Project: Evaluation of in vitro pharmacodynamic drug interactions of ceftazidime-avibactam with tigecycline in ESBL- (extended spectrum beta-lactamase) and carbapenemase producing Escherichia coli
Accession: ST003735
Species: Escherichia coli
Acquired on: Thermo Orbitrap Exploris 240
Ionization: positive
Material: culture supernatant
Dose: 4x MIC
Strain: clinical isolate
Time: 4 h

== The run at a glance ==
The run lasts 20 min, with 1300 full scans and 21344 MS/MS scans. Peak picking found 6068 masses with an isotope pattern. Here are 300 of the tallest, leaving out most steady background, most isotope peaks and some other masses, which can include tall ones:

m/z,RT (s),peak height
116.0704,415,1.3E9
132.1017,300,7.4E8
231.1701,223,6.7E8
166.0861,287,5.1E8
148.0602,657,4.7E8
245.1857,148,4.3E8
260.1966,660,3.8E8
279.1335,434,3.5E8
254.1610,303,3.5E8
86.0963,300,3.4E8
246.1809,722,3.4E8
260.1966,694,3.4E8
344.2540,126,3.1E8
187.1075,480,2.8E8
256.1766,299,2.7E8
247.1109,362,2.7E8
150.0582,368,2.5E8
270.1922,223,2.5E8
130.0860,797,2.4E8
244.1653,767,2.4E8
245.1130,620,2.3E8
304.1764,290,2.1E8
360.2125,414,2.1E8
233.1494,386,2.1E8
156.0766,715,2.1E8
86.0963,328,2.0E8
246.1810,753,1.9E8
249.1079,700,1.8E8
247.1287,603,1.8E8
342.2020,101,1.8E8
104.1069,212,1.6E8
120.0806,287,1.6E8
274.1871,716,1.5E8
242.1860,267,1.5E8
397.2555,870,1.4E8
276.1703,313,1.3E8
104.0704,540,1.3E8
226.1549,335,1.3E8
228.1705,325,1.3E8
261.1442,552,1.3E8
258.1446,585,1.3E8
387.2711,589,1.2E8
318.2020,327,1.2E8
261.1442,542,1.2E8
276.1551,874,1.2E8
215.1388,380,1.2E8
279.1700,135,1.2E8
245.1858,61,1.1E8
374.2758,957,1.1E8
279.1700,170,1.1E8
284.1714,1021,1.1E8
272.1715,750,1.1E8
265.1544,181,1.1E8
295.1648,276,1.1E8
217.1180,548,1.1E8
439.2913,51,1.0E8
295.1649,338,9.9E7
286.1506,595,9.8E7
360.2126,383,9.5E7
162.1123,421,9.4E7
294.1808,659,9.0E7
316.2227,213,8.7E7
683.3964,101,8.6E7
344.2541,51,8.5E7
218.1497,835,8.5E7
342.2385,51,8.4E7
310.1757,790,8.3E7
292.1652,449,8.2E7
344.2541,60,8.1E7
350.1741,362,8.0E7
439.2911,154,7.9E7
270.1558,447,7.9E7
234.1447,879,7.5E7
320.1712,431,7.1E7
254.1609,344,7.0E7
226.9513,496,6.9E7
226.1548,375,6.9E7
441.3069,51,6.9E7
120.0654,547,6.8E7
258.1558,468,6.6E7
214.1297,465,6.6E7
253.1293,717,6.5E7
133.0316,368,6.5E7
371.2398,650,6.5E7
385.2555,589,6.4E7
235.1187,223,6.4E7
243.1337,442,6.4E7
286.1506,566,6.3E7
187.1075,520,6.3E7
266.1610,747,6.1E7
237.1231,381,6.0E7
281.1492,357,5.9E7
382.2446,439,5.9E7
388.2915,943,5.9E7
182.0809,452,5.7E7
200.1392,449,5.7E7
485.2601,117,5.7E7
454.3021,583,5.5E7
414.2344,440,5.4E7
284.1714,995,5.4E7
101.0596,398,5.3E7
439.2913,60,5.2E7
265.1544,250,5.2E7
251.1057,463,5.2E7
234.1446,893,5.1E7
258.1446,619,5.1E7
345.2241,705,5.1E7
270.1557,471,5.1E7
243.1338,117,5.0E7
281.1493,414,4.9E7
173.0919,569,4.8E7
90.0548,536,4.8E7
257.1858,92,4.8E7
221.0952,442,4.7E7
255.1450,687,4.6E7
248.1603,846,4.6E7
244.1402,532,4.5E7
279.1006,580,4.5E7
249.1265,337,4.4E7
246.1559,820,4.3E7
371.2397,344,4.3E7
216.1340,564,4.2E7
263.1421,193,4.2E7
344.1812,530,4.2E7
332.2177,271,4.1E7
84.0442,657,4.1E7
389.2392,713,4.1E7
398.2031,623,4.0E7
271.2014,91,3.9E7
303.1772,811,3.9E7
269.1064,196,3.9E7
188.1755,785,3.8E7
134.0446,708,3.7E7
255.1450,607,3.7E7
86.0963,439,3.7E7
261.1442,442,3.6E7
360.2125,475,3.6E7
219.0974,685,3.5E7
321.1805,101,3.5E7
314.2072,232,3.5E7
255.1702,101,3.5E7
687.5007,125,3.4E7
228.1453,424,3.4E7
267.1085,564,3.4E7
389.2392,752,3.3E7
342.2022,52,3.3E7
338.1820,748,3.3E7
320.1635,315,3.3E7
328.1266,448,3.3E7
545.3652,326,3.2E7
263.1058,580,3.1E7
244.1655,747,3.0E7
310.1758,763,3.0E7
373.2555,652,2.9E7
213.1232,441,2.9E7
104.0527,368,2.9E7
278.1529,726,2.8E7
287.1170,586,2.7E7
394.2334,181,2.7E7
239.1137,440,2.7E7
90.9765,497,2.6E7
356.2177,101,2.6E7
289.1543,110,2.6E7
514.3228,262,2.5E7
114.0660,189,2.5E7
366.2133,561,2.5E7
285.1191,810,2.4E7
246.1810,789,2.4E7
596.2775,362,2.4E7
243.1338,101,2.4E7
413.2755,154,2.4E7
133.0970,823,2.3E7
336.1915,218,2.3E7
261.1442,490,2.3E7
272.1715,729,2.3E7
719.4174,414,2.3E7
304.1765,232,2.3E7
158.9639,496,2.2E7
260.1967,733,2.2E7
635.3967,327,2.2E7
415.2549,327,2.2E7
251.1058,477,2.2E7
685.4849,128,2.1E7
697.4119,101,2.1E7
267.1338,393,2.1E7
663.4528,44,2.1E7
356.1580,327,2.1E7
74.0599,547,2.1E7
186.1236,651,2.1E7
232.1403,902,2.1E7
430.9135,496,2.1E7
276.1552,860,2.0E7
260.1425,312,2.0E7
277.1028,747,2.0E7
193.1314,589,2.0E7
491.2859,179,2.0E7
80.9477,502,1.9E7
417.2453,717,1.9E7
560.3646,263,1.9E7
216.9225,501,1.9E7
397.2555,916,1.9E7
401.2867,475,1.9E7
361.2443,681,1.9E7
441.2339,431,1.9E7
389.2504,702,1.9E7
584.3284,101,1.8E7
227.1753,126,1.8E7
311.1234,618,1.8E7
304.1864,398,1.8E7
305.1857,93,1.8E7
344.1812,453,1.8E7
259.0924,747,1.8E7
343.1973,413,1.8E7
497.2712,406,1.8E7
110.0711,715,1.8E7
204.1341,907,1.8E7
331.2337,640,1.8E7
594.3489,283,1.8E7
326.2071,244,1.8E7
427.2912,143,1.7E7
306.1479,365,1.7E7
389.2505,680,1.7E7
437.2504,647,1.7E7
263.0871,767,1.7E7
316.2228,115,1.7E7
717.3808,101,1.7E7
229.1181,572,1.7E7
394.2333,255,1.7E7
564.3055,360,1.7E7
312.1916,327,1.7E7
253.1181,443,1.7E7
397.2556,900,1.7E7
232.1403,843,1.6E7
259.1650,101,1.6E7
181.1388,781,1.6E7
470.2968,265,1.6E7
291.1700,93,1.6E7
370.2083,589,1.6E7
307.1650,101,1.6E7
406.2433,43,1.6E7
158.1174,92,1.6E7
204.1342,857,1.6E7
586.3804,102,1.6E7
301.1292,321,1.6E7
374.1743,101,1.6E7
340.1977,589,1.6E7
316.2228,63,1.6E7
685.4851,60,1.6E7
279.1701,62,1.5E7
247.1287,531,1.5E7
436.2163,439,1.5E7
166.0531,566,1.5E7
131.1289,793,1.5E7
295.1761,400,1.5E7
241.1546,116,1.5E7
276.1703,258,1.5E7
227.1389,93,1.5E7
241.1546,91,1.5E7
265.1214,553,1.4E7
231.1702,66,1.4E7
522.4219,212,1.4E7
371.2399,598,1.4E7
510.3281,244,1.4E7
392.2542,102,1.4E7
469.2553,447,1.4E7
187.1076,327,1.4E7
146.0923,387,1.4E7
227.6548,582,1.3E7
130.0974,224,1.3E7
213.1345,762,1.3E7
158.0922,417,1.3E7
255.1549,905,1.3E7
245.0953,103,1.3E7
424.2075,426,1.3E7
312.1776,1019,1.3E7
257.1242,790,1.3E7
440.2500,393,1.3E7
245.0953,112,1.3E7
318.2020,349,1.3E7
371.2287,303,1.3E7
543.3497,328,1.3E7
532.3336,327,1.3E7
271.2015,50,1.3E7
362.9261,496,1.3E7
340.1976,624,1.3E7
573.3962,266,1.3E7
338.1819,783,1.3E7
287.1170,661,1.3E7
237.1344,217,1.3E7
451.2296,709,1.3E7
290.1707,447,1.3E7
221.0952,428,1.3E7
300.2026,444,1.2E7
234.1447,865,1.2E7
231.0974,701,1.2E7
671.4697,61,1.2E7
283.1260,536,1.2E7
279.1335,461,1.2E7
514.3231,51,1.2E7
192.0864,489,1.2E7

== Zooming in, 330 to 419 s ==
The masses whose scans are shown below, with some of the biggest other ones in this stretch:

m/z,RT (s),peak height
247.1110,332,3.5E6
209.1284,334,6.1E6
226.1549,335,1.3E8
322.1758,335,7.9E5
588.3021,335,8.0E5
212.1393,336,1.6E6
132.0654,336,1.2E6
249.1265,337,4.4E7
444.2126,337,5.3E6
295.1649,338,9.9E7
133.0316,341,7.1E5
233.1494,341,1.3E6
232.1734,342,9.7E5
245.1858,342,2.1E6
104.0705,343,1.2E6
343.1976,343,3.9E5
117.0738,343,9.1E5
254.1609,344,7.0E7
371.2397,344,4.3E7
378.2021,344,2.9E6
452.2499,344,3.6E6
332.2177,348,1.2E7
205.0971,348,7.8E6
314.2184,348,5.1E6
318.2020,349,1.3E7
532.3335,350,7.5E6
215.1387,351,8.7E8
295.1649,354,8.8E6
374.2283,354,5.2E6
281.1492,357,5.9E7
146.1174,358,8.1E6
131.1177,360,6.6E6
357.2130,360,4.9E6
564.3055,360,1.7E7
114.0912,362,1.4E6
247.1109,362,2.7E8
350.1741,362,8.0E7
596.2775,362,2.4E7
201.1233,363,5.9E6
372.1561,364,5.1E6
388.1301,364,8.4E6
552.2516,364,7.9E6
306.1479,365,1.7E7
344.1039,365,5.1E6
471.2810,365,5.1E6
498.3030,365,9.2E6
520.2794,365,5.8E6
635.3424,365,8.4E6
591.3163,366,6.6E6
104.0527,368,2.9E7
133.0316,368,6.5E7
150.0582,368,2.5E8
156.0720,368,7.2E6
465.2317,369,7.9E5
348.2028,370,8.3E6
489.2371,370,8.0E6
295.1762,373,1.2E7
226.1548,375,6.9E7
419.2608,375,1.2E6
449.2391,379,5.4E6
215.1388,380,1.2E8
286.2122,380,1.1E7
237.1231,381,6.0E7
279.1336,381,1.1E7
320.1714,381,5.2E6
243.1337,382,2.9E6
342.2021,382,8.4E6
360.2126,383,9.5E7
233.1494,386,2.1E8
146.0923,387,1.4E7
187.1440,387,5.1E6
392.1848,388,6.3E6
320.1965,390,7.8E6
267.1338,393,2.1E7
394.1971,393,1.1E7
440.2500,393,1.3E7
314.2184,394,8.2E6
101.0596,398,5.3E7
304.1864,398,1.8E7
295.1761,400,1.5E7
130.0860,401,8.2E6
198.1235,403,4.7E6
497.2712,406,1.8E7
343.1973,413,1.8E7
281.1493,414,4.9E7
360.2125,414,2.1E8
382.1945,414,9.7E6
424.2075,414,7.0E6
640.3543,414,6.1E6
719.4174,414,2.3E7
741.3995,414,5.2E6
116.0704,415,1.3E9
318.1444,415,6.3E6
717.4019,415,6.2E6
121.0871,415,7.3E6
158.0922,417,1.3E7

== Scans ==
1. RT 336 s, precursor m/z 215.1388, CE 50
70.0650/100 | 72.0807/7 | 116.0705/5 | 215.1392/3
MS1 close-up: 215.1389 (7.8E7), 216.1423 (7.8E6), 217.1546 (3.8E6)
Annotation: Likely H-Pro-Val-OH, CC(C)C(NC(=O)C1CCCN1)C(=O)O or a close isomer (C10H18N2O3, [M+H]+).
Peak assignments:
70.0650: C4H8N+
72.0807: C4H10N+
116.0705: C5H10NO2+ loss of C5H9NO
215.1392: precursor

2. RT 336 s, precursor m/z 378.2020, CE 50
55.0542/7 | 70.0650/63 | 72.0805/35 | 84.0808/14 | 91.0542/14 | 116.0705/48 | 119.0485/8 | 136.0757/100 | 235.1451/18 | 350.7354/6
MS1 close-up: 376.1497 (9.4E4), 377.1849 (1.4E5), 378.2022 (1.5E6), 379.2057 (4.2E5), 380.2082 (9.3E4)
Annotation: Tentatively Val-Tyr-Pro, CC(C)C(N)C(=O)NC(Cc1ccc(O)cc1)C(=O)N1CCCC1C(=O)O or a related isomer (C19H27N3O5, [M+H]+).
Peak assignments:
55.0542: C4H7+
70.0650: C4H8N+
72.0805: C4H10N+
84.0808: C5H10N+
91.0542: C7H7+
116.0705: C5H10NO2+
119.0485: C8H7O+
136.0757: C8H10NO+

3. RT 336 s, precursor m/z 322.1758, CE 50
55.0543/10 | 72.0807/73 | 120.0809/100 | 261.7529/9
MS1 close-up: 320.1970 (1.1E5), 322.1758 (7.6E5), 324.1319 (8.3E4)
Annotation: Ion C16H24N3O4+, likely [M+H]+ of C16H23N3O4; structure open.
Peak assignments:
55.0543: C4H7+
72.0807: C4H10N+
120.0809: C8H10N+
Ranked candidates for C16H23N3O4 [M+H]+:
0.12 Val-Phe-Gly, CC(C)C(N)C(=O)NC(Cc1ccccc1)C(=O)NCC(=O)O
0.88 other

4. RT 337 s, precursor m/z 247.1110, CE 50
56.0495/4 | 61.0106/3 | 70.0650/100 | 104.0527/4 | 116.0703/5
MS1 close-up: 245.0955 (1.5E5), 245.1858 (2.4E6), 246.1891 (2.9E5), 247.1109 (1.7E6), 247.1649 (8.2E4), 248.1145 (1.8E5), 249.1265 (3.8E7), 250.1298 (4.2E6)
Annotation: Likely Methionylproline, CSCCC(N)C(=O)N1CCCC1C(=O)O or a close isomer (C10H18N2O3S, [M+H]+).
Peak assignments:
56.0495: C3H6N+
70.0650: C4H8N+
116.0703: C5H10NO2+

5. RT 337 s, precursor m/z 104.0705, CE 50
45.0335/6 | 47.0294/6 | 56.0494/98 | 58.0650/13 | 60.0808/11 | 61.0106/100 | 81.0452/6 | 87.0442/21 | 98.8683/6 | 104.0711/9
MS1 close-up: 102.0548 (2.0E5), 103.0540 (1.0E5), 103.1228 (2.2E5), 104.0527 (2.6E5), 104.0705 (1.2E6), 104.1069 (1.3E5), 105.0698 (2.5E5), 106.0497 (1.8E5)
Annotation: Ion C4H10NO2+, likely [M+H]+ of C4H9NO2; structure open.
Peak assignments:
45.0335: C2H5O+ loss of C2H5NO
56.0494: C3H6N+ loss of CH4O2
58.0650: C3H8N+ loss of CH2O2
60.0808: C3H10N+ loss of CO2
87.0442: C4H7O2+ loss of NH3
104.0711: precursor
Ranked candidates for C4H9NO2 [M+H]+:
0.11 (3-aminooxetan-3-yl)methanol, NC1(CO)COC1
0.89 other

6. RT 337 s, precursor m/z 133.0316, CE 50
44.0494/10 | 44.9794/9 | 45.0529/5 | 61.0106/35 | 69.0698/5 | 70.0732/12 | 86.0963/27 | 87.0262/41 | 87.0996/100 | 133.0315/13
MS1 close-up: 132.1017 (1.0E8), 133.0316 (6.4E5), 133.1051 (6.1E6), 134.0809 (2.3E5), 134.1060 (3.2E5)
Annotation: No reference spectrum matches. Formula: undetermined. Neutral losses: CH2O2 to 87.0262. Fragments with one fitting formula: 69.0698 C5H9+. The spectrum may be mixed.

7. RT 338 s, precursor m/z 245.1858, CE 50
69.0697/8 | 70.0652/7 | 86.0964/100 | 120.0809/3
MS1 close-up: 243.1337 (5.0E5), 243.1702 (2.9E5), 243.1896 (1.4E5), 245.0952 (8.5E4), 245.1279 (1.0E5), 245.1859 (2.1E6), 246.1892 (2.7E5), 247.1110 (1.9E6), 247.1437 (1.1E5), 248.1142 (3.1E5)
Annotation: Tentatively H-Leu-Ile-OH, CCC(C)C(NC(=O)C(N)CC(C)C)C(=O)O or a related isomer (C12H24N2O3, [M+H]+). Class: Carboxylic acids and derivatives.
Peak assignments:
69.0697: C5H9+
70.0652: C4H8N+
86.0964: C5H12N+

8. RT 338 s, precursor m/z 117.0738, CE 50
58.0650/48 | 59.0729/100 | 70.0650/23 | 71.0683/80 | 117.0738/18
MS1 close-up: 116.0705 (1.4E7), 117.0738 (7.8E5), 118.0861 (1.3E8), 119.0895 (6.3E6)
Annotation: [M+H]+ of C5H9NO2, probably Proline, O=C(O)C1CCCN1. What was isolated is the M+1 isotope of that ion.

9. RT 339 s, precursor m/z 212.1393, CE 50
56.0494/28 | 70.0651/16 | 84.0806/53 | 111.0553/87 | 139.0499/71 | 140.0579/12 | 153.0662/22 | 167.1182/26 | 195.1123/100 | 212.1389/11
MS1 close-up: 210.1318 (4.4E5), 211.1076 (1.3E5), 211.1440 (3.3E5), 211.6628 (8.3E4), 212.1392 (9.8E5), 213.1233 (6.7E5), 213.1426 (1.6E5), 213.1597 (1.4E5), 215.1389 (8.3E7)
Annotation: Ion C10H18N3O2+, likely [M+H]+ of C10H17N3O2; structure open.
Peak assignments:
56.0494: C3H6N+
70.0651: C4H8N+
84.0806: C5H10N+
111.0553: C5H7N2O+
139.0499: C6H7N2O2+ loss of C4H11N
140.0579: C6H8N2O2+•
153.0662: C7H9N2O2+ loss of C3H9N
167.1182: C9H15N2O+ loss of CH3NO
195.1123: C10H15N2O2+ loss of NH3
212.1389: precursor

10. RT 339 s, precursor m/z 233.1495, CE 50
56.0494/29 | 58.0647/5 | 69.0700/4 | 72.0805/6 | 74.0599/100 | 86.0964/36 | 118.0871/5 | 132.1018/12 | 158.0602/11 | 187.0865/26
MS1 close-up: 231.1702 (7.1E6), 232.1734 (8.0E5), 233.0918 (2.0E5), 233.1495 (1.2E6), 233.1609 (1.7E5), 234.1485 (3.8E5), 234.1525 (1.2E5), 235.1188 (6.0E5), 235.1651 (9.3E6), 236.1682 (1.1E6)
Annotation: Ion C10H21N2O4+, likely [M+H]+ of C10H20N2O4; structure open. Class: Carboxylic acids and derivatives.
Peak assignments:
56.0494: C3H6N+
58.0647: C3H8N+
69.0700: C5H9+
72.0805: C4H10N+
74.0599: C3H8NO+
86.0964: C5H12N+
118.0871: C5H12NO2+
132.1018: C6H14NO2+

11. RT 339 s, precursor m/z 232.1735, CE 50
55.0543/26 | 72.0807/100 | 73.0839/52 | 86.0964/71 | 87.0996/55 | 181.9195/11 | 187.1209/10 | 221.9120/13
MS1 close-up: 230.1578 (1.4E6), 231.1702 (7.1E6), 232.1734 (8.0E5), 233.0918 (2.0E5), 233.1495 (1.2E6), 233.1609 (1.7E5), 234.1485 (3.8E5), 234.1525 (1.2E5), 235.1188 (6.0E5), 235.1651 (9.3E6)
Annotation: Tentatively ValylIsoleucine, CCC(C)C(NC(=O)C(N)C(C)C)C(=O)O or a related isomer (C11H22N2O3, [M+H]+). What was isolated is the M+1 isotope of that ion.

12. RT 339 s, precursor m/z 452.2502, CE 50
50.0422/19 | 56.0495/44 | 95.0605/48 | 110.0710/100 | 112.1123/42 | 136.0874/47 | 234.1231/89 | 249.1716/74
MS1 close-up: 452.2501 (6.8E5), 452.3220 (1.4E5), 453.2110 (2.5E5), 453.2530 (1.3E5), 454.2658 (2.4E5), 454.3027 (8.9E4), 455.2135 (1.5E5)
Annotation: Best ion formula, uncertain: C21H34N5O6+. This scan alone may not settle the call.
Peak assignments:
56.0495: C3H6N+
95.0605: C5H7N2+
110.0710: C5H8N3+
112.1123: C7H14N+
136.0874: C7H10N3+
234.1231: C12H16N3O2+
249.1716: C13H21N4O+

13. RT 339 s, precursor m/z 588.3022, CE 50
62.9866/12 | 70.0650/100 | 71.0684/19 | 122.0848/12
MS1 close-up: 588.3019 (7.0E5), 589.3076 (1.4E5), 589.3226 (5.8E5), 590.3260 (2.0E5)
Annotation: Tentatively CC(C)C(NC(=O)C1CCCN1)C(=O)NC(CCC(=O)O)C(=O)N1CCCC1C(=O)NC(Cc1ccccc1)C(=O)O or a related isomer (C29H41N5O8, [M+H]+). This scan alone may not settle the call.
Peak assignments:
70.0650: C4H8N+
Ranked candidates for C29H41N5O8 [M+H]+:
0.35 CC(C)C(NC(=O)C1CCCN1)C(=O)NC(CCC(=O)O)C(=O)N1CCCC1C(=O)NC(Cc1ccccc1)C(=O)O
0.05 CC(C)C(N)C(=O)N1CCCC1C(=O)NC(CCC(=O)O)C(=O)N1CCCC1C(=O)NC(Cc1ccccc1)C(=O)O (in silico)
0.60 other

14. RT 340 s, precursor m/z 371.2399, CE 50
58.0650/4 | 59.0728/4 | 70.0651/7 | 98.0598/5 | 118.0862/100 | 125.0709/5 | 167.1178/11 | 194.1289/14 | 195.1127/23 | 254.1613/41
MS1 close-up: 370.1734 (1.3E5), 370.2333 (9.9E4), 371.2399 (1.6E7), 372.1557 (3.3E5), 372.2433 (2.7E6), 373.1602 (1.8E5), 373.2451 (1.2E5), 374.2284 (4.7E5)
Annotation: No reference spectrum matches. Ranked ion formulas (unconfirmed): C16H31N6O4+ 0.57. Top candidate: [M+H]+ of C16H30N6O4. Under C16H31N6O4+: assigned ions: 254.1613 C11H20N5O2+, 195.1127 C10H15N2O2+, 194.1289 C10H16N3O+, 167.1178 C9H15N2O+, 125.0709 C6H9N2O+, 118.0862 C5H12NO2+, 98.0598 C5H8NO+, 70.0651 C4H8N+.

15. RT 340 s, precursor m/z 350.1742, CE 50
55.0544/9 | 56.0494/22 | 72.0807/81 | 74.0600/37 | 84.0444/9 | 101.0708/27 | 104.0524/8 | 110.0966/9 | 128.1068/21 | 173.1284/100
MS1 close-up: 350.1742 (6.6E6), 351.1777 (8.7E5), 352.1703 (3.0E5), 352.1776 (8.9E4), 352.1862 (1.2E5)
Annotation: Tentatively Thr-Val-Met, CSCCC(NC(=O)C(NC(=O)C(N)C(C)O)C(C)C)C(=O)O or a related isomer (C14H27N3O5S, [M+H]+).
Peak assignments:
55.0544: C4H7+
56.0494: C3H6N+
72.0807: C4H10N+
74.0600: C3H8NO+
84.0444: C4H6NO+
101.0708: C4H9N2O+
104.0524: C4H10NS+
110.0966: C7H12N+
128.1068: C7H14NO+
173.1284: C8H17N2O2+

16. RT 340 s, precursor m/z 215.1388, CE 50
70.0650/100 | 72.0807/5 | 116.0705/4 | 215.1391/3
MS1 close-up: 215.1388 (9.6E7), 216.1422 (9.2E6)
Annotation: Likely H-Pro-Val-OH, CC(C)C(NC(=O)C1CCCN1)C(=O)O or a close isomer (C10H18N2O3, [M+H]+).
Peak assignments:
70.0650: C4H8N+
72.0807: C4H10N+
116.0705: C5H10NO2+ loss of C5H9NO
215.1391: precursor

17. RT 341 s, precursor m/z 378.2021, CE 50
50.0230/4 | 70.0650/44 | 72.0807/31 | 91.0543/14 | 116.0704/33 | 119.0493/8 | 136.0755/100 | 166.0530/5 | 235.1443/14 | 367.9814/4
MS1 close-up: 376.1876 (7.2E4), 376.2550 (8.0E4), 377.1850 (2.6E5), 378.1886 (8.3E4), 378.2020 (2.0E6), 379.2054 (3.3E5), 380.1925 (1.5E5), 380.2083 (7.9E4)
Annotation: Tentatively Val-Tyr-Pro, CC(C)C(N)C(=O)NC(Cc1ccc(O)cc1)C(=O)N1CCCC1C(=O)O or a related isomer (C19H27N3O5, [M+H]+).
Peak assignments:
70.0650: C4H8N+
72.0807: C4H10N+
91.0543: C7H7+
116.0704: C5H10NO2+
119.0493: C8H7O+
136.0755: C8H10NO+
235.1443: C13H19N2O2+

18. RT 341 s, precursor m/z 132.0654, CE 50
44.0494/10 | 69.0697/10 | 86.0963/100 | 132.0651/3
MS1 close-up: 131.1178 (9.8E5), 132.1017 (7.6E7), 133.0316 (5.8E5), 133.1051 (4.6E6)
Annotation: Composition C5H10NO3+; not identified further. Some main peaks are unassigned, so the spectrum may be mixed. The spectrum may be mixed.

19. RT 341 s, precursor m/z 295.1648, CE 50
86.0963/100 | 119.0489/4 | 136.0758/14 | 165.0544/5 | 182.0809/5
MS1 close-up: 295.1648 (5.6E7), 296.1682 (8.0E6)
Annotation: Tentatively H-Leu-Tyr-OH, CC(C)CC(N)C(=O)NC(Cc1ccc(O)cc1)C(=O)O or a related isomer (C15H22N2O4, [M+H]+). Class: Carboxylic acids and derivatives.
Peak assignments:
86.0963: C5H12N+
136.0758: C8H10NO+
165.0544: C9H9O3+
182.0809: C9H12NO3+

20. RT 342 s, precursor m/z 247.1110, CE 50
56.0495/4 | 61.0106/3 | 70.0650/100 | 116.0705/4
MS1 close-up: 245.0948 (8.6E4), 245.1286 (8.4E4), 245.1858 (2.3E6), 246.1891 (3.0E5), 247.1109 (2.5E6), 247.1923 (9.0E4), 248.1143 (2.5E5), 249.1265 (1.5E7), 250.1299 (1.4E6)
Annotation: Likely Methionylproline, CSCCC(N)C(=O)N1CCCC1C(=O)O or a close isomer (C10H18N2O3S, [M+H]+).
Peak assignments:
56.0495: C3H6N+
70.0650: C4H8N+
116.0705: C5H10NO2+

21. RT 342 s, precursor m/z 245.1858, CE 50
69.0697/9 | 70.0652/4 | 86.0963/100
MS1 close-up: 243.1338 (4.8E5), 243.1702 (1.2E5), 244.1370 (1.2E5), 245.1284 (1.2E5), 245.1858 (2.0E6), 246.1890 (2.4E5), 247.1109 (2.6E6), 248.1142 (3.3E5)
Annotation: Tentatively H-Leu-Ile-OH, CCC(C)C(NC(=O)C(N)CC(C)C)C(=O)O or a related isomer (C12H24N2O3, [M+H]+).
Peak assignments:
69.0697: C5H9+
70.0652: C4H8N+
86.0963: C5H12N+

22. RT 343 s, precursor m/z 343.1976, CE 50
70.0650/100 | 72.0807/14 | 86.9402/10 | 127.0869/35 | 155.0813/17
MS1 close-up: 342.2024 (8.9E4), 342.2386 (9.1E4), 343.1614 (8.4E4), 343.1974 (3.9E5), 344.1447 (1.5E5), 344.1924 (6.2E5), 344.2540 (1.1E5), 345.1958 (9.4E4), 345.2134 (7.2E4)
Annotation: Ion C15H27N4O5+, likely [M+H]+ of C15H26N4O5; structure open. Class: Polypeptides. This scan alone may not settle the call.
Peak assignments:
70.0650: C4H8N+
72.0807: C4H10N+
127.0869: C6H11N2O+
155.0813: C7H11N2O2+
Ranked candidates for C15H26N4O5 [M+H]+:
0.21 CC(NC(=O)C1CCCN1C(=O)CNC(=O)C(N)C(C)C)C(=O)O (in silico)
0.79 other

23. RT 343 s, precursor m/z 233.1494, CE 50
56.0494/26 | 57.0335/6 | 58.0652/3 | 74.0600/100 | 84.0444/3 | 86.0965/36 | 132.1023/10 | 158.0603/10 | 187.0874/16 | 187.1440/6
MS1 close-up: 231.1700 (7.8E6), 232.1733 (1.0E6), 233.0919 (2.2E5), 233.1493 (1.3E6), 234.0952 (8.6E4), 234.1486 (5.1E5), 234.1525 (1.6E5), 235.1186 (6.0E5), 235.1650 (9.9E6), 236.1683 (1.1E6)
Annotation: Ion C10H21N2O4+, likely [M+H]+ of C10H20N2O4; structure open. Class: Carboxylic acids and derivatives.
Peak assignments:
56.0494: C3H6N+
57.0335: C3H5O+
74.0600: C3H8NO+
86.0965: C5H12N+
132.1023: C6H14NO2+
187.1440: C9H19N2O2+ loss of CH2O2

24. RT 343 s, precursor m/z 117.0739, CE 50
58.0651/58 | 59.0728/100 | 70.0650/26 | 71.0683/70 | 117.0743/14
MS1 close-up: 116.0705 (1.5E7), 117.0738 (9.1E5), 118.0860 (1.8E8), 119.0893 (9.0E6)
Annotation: [M+H]+ of C5H9NO2, probably Proline, O=C(O)C1CCCN1. What was isolated is the M+1 isotope of that ion.

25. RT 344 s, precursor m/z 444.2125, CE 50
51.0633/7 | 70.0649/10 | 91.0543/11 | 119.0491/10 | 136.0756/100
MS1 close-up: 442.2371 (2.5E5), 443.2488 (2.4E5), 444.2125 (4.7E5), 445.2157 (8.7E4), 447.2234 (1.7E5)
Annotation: Likely Tyr-Tyr-Val, CC(C)C(NC(=O)C(Cc1ccc(O)cc1)NC(=O)C(N)Cc1ccc(O)cc1)C(=O)O or a close isomer (C23H29N3O6, [M+H]+).
Peak assignments:
70.0649: C4H8N+
91.0543: C7H7+
119.0491: C8H7O+
136.0756: C8H10NO+

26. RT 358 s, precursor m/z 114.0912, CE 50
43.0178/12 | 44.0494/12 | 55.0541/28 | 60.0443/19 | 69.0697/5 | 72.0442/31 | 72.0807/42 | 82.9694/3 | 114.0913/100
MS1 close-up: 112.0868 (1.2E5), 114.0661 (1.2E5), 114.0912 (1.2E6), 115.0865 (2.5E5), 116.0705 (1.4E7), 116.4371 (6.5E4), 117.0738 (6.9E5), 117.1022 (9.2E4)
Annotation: Composition C6H12NO+; not identified further.
Peak assignments:
43.0178: C2H3O+ loss of C4H9N
44.0494: C2H6N+ loss of C4H6O
55.0541: C4H7+ loss of C2H5NO
60.0443: C2H6NO+ loss of C4H6
69.0697: C5H9+ loss of CH3NO
72.0442: C3H6NO+ loss of C3H6
72.0807: C4H10N+ loss of C2H2O
114.0913: precursor

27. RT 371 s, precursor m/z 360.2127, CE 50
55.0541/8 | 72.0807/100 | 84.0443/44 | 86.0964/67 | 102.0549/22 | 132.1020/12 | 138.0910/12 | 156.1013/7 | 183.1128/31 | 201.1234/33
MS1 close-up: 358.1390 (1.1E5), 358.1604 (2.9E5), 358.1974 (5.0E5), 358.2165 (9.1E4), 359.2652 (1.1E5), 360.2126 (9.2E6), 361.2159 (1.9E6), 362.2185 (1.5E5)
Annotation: Tentatively Glu-Val-Leu, CC(C)CC(NC(=O)C(NC(=O)C(N)CCC(=O)O)C(C)C)C(=O)O or a related isomer (C16H29N3O6, [M+H]+).
Peak assignments:
55.0541: C4H7+
72.0807: C4H10N+
84.0443: C4H6NO+
86.0964: C5H12N+
102.0549: C4H8NO2+
132.1020: C6H14NO2+
138.0910: C8H12NO+
156.1013: C8H14NO2+
183.1128: C9H15N2O2+
201.1234: C9H17N2O3+

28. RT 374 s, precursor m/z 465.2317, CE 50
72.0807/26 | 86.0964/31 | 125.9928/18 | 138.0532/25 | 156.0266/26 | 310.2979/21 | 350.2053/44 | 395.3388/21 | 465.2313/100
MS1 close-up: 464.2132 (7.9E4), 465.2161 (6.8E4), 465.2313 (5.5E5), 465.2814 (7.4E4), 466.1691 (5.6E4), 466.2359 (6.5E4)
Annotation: Ion C20H34N4NaO7+, likely [M+Na]+ of C20H34N4O7; structure open. Another ion of the same compound would help confirm this.
Peak assignments:
72.0807: C4H10N+
86.0964: C5H12N+
125.9928: C3N3O3+
138.0532: C5H9NNaO2+
156.0266: C4H7NNaO4+
350.2053: C16H29N3NaO4+
465.2313: precursor

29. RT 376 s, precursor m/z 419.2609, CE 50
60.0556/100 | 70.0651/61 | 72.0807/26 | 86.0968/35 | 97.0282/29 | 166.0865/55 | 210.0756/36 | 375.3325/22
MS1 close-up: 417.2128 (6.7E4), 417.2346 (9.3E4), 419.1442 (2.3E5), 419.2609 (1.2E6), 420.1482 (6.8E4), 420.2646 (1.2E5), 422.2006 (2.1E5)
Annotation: Formula C17H34N6O6 ([M+H]+), rings plus double bonds: 4. No structure assigned.
Peak assignments:
70.0651: C4H8N+
72.0807: C4H10N+
86.0968: C5H12N+
97.0282: C5H5O2+
166.0865: C9H12NO2+
210.0756: C10H12NO4+

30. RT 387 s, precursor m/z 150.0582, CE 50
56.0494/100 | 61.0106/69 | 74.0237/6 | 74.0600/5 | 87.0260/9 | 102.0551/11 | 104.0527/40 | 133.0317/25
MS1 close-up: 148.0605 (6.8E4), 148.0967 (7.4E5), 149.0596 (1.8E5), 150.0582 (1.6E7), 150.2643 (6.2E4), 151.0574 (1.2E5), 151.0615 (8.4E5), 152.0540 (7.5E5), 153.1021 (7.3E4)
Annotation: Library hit: Methionine; C5H11NO2S; [M+H]+; CSCCC(N)C(=O)O.
Peak assignments:
56.0494: C3H6N+ loss of C2H6O2S
61.0106: C2H5S+ loss of C3H7NO2
74.0237: C2H4NO2+ loss of C3H8S
74.0600: C3H8NO+ loss of C2H4OS
87.0260: C4H7S+ loss of CH5NO2
102.0551: C4H8NO2+ loss of CH4S
104.0527: C4H10NS+ loss of CH2O2
133.0317: C5H9O2S+ loss of NH3

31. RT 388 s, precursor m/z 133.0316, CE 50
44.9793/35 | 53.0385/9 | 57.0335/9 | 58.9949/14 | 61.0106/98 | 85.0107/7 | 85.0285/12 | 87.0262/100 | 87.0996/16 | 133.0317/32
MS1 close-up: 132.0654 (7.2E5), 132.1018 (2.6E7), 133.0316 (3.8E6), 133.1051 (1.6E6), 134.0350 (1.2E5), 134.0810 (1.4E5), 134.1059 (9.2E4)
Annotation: Appears at about the same time as scan 30, and together they fit one molecule, C5H11NO2S, as [M+H]+ there and [M+H-NH3]+ here. The ion is then C5H9O2S+.
Peak assignments:
44.9793: CHS+ loss of C4H8O2
53.0385: C4H5+ loss of CH4O2S
57.0335: C3H5O+ loss of C2H4OS
58.9949: C2H3S+ loss of C3H6O2
61.0106: C2H5S+ loss of C3H4O2
85.0107: C4H5S+ loss of CH4O2
85.0285: C4H5O2+ loss of CH4S
87.0262: C4H7S+ loss of CH2O2
133.0317: precursor

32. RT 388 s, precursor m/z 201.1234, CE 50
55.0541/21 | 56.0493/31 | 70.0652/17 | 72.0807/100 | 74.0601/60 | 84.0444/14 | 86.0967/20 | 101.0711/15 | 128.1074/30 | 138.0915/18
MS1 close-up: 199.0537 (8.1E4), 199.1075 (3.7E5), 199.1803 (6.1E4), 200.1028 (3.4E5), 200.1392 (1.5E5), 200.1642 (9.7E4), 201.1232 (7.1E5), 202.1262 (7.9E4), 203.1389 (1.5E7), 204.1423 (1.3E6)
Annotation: Composition C9H17N2O3+; not identified further. Class: Carboxylic acids and derivatives.
Peak assignments:
55.0541: C4H7+
56.0493: C3H6N+
70.0652: C4H8N+
72.0807: C4H10N+
74.0601: C3H8NO+
84.0444: C4H6NO+
86.0967: C5H12N+
101.0711: C4H9N2O+
128.1074: C7H14NO+ loss of C2H3NO2
138.0915: C8H12NO+ loss of CH5NO2
Ranked candidates for C9H16N2O3 [M+H]+:
0.18 3-[(1R)-1-hydroxyethyl]-6-propan-2-ylpiperazine-2,5-dione, CC(C)C1NC(=O)C(C(C)O)NC1=O
0.82 other

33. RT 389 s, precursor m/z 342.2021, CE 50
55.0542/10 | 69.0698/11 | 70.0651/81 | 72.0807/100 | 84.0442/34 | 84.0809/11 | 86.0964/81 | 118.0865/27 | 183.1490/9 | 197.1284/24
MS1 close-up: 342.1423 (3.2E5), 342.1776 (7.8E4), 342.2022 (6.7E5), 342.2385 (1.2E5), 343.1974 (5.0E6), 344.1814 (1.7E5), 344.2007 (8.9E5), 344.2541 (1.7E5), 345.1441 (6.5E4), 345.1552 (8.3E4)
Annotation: This mass peaks at the same time as that of scan 27, and the two masses fit one molecule, C16H29N3O6, as [M+H]+ there and [M+H-H2O]+ here. So this ion is probably C16H28N3O5+.
Peak assignments:
55.0542: C4H7+
69.0698: C5H9+
70.0651: C4H8N+
72.0807: C4H10N+
84.0442: C4H6NO+
84.0809: C5H10N+
86.0964: C5H12N+
118.0865: C5H12NO2+
183.1490: C10H19N2O+
197.1284: C10H17N2O2+

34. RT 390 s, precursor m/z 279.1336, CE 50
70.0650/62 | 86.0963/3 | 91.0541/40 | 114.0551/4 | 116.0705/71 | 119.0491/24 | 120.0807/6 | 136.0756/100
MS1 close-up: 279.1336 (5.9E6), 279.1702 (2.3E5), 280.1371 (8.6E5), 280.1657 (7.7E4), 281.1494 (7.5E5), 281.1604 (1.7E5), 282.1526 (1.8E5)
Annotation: [M+H]+ of tyrosyl-proline (C14H18N2O4); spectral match. NC(Cc1ccc(O)cc1)C(=O)N1CCCC1C(=O)O.
Peak assignments:
70.0650: C4H8N+ pyrrolinium (proline/pyrrolidine immonium)
86.0963: C5H12N+
91.0541: C7H7+ benzyl/tropylium
114.0551: C5H8NO2+ (piece *N1CCCC1C(=O)O)
116.0705: C5H10NO2+ (piece *N1CCCC1C(=O)O)
119.0491: C8H7O+
120.0807: C8H10N+ phenylalanine immonium
136.0756: C8H10NO+ tyrosine immonium

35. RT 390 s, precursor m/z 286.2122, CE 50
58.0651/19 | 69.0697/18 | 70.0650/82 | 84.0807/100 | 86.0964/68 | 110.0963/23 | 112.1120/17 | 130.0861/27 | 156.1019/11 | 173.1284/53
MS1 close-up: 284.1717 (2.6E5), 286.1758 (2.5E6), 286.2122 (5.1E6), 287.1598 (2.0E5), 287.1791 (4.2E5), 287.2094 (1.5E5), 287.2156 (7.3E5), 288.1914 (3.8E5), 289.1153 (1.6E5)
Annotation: Best ion formula, uncertain: C14H28N3O3+.
Peak assignments:
58.0651: C3H8N+
69.0697: C5H9+
70.0650: C4H8N+
84.0807: C5H10N+
86.0964: C5H12N+
110.0963: C7H12N+
112.1120: C7H14N+
130.0861: C6H12NO2+
156.1019: C8H14NO2+
173.1284: C8H17N2O2+

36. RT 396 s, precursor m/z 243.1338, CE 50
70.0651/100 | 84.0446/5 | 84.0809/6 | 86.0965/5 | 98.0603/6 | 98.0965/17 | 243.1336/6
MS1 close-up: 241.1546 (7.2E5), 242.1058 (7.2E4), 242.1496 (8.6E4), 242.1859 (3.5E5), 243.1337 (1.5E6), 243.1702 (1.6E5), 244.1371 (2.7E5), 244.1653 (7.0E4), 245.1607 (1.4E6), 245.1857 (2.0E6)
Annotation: Ion C11H19N2O4+, likely [M+H]+ of C11H18N2O4; structure open. Class: Carboxylic acids and derivatives.
Peak assignments:
70.0651: C4H8N+
84.0446: C4H6NO+
84.0809: C5H10N+
86.0965: C5H12N+
98.0603: C5H8NO+
98.0965: C6H12N+
243.1336: precursor

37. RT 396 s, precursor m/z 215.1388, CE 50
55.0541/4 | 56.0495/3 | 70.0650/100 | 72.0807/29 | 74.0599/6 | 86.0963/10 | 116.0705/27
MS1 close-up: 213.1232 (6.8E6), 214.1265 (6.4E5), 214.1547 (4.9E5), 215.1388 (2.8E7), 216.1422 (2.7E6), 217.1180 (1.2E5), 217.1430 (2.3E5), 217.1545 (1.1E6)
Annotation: H-Pro-Val-OH, C10H18N2O3, [M+H]+, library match (level 2). SMILES C1CCC(C(=O)NC(C(=O)O)C(C)C)N1.
Peak assignments:
55.0541: C4H7+
70.0650: C4H8N+ pyrrolinium (proline/pyrrolidine immonium)
72.0807: C4H10N+ valine immonium
74.0599: C3H8NO+
86.0963: C5H12N+
116.0705: C5H10NO2+ (piece *NC(C(=O)O)C(C)C)

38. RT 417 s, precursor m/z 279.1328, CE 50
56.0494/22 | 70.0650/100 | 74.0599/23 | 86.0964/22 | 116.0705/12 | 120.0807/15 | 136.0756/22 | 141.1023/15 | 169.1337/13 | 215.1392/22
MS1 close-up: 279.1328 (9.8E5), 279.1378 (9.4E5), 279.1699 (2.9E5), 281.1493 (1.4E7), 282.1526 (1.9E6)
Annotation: Ion C14H19N2O4+, likely [M+H]+ of C14H18N2O4; structure open.
Peak assignments:
56.0494: C3H6N+
70.0650: C4H8N+
74.0599: C3H8NO+
86.0964: C5H12N+
116.0705: C5H10NO2+
120.0807: C8H10N+
136.0756: C8H10NO+
141.1023: C7H13N2O+

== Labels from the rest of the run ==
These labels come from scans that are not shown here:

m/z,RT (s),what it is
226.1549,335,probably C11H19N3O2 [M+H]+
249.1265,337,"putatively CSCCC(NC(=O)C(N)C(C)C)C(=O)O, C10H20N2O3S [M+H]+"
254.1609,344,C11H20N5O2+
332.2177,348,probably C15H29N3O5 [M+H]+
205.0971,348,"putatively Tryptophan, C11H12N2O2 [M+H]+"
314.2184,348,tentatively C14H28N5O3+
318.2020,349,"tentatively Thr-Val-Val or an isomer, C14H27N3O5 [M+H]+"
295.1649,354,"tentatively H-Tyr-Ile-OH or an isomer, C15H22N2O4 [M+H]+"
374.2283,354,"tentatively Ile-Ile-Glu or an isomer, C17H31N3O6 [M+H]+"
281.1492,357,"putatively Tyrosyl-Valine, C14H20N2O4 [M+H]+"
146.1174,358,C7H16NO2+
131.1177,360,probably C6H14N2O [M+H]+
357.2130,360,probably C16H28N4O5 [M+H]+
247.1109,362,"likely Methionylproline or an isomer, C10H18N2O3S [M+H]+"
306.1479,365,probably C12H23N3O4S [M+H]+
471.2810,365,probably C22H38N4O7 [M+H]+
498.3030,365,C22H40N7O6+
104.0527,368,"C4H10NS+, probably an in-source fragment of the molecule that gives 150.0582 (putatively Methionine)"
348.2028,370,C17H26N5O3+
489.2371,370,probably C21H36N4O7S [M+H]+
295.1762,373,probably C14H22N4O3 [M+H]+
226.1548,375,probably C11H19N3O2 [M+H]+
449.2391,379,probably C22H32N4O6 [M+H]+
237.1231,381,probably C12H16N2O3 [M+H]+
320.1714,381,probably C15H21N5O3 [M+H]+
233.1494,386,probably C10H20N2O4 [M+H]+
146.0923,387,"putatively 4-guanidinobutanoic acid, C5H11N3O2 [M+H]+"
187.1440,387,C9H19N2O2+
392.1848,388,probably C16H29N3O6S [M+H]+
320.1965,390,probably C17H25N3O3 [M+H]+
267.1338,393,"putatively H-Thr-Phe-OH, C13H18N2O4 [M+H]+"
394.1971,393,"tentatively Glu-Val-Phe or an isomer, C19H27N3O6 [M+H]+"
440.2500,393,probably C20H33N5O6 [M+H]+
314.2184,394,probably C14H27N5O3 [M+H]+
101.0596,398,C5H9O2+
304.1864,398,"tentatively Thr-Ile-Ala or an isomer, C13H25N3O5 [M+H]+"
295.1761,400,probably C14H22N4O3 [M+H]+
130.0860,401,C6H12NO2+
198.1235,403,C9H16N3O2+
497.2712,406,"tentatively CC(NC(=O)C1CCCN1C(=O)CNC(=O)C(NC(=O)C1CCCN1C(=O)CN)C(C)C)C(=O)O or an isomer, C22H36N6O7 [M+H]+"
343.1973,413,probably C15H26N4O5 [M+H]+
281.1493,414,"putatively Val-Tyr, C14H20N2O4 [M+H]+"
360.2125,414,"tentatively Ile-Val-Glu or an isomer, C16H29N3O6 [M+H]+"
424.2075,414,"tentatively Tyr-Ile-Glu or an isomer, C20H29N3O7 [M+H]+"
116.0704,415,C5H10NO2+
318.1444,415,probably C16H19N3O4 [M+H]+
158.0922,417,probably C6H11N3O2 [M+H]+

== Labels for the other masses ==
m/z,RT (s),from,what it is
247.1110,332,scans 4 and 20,"likely Methionylproline or an isomer, C10H18N2O3S [M+H]+"
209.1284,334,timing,probably [M+H-NH3]+ of the molecule that gives 226.1549 (C11H19N3O2)
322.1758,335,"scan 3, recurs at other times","probably C16H23N3O4 [M+H]+ (perhaps background, or a peak's tail)"
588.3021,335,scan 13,"tentatively CC(C)C(NC(=O)C1CCCN1)C(=O)NC(CCC(=O)O)C(=O)N1CCCC1C(=O)NC(Cc1ccccc1)C(=O)O or an isomer, C29H41N5O8 [M+H]+"
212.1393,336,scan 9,probably C10H17N3O2 [M+H]+
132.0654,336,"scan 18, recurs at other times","probably C5H10NO3+ (the spectrum may be mixed) (perhaps background, or a peak's tail)"
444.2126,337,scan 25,"likely Tyr-Tyr-Val or an isomer, C23H29N3O6 [M+H]+"
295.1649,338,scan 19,"tentatively H-Leu-Tyr-OH or an isomer, C15H22N2O4 [M+H]+"
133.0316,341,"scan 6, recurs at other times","unknown (perhaps background, or a peak's tail)"
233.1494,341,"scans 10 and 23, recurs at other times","probably C10H20N2O4 [M+H]+ (perhaps background, or a peak's tail)"
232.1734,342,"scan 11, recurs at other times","perhaps an isotope peak of C11H23N2O3+ (perhaps background, or a peak's tail)"
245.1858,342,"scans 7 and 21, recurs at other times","tentatively H-Leu-Ile-OH or an isomer, C12H24N2O3 [M+H]+ (perhaps background, or a peak's tail)"
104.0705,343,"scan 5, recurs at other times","probably C4H9NO2 [M+H]+ (perhaps background, or a peak's tail)"
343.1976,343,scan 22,probably C15H26N4O5 [M+H]+
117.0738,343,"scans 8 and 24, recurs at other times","perhaps an isotope peak of C5H10NO2+ (perhaps background, or a peak's tail)"
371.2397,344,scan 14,unknown
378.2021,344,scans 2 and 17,"tentatively Val-Tyr-Pro or an isomer, C19H27N3O5 [M+H]+"
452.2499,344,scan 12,tentatively C21H34N5O6+
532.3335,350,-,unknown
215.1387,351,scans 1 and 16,"likely H-Pro-Val-OH or an isomer, C10H18N2O3 [M+H]+"
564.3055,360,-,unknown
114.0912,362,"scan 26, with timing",probably [M+H-NH3]+ of the molecule that gives 131.1177 (C6H14N2O)
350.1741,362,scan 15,"tentatively Thr-Val-Met or an isomer, C14H27N3O5S [M+H]+"
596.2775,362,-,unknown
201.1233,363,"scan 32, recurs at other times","C9H17N2O3+ (perhaps background, or a peak's tail)"
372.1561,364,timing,probably [M+Na]+ of the molecule that gives 350.1741 (tentatively Thr-Val-Met or an isomer)
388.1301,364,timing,probably [M+K]+ of the molecule that gives 350.1741 (tentatively Thr-Val-Met or an isomer)
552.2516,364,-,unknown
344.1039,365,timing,probably [M+K]+ of the molecule that gives 306.1479 (C12H23N3O4S)
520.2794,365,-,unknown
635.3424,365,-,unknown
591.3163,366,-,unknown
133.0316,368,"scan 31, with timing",probably [M+H-NH3]+ of the molecule that gives 150.0582 (putatively Methionine)
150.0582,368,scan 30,"putatively Methionine, C5H11NO2S [M+H]+"
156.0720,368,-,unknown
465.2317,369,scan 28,probably C20H34N4O7 [M+Na]+
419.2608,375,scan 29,probably C17H34N6O6 [M+H]+
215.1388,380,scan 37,"putatively H-Pro-Val-OH, C10H18N2O3 [M+H]+"
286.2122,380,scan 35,tentatively C14H28N3O3+
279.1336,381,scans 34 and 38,"putatively tyrosyl-proline, C14H18N2O4 [M+H]+"
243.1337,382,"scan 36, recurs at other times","probably C11H18N2O4 [M+H]+ (perhaps background, or a peak's tail)"
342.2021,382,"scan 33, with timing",probably [M+H-H2O]+ of the molecule that gives 360.2126 (tentatively Glu-Val-Leu or an isomer)
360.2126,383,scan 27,"tentatively Glu-Val-Leu or an isomer, C16H29N3O6 [M+H]+"
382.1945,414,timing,probably [M+Na]+ of the molecule that gives 360.2125 (tentatively Ile-Val-Glu or an isomer)
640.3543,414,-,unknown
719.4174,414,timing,probably [2M+H]+ of the molecule that gives 360.2125 (tentatively Ile-Val-Glu or an isomer)
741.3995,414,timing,probably [2M+Na]+ of the molecule that gives 360.2125 (tentatively Ile-Val-Glu or an isomer)
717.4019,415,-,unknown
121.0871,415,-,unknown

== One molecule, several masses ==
- At 335 s, 2 masses probably come from one molecule, C11H19N3O2: 226.1549 [M+H]+ and 209.1284 [M+H-NH3]+.
- At 360 s, 2 masses probably come from one molecule, C6H14N2O: 131.1177 [M+H]+ and 114.0912 [M+H-NH3]+.
- At 362 s, 3 masses probably come from one molecule, tentatively Thr-Val-Met or an isomer (C14H27N3O5S): 350.1741 [M+H]+, 372.1561 [M+Na]+ and 388.1301 [M+K]+.
- At 365 s, 2 masses probably come from one molecule, C12H23N3O4S: 306.1479 [M+H]+ and 344.1039 [M+K]+.
- At 368 s, 3 masses probably come from one molecule, putatively Methionine (C5H11NO2S): 150.0582 [M+H]+, 133.0316 [M+H-NH3]+ and 104.0527 fragment.
- At 383 s, 2 masses probably come from one molecule, tentatively Glu-Val-Leu or an isomer (C16H29N3O6): 360.2126 [M+H]+ and 342.2021 [M+H-H2O]+.
- At 414 s, 4 masses probably come from one molecule, tentatively Ile-Val-Glu or an isomer (C16H29N3O6): 360.2125 [M+H]+, 382.1945 [M+Na]+, 719.4174 [2M+H]+ and 741.3995 [2M+Na]+.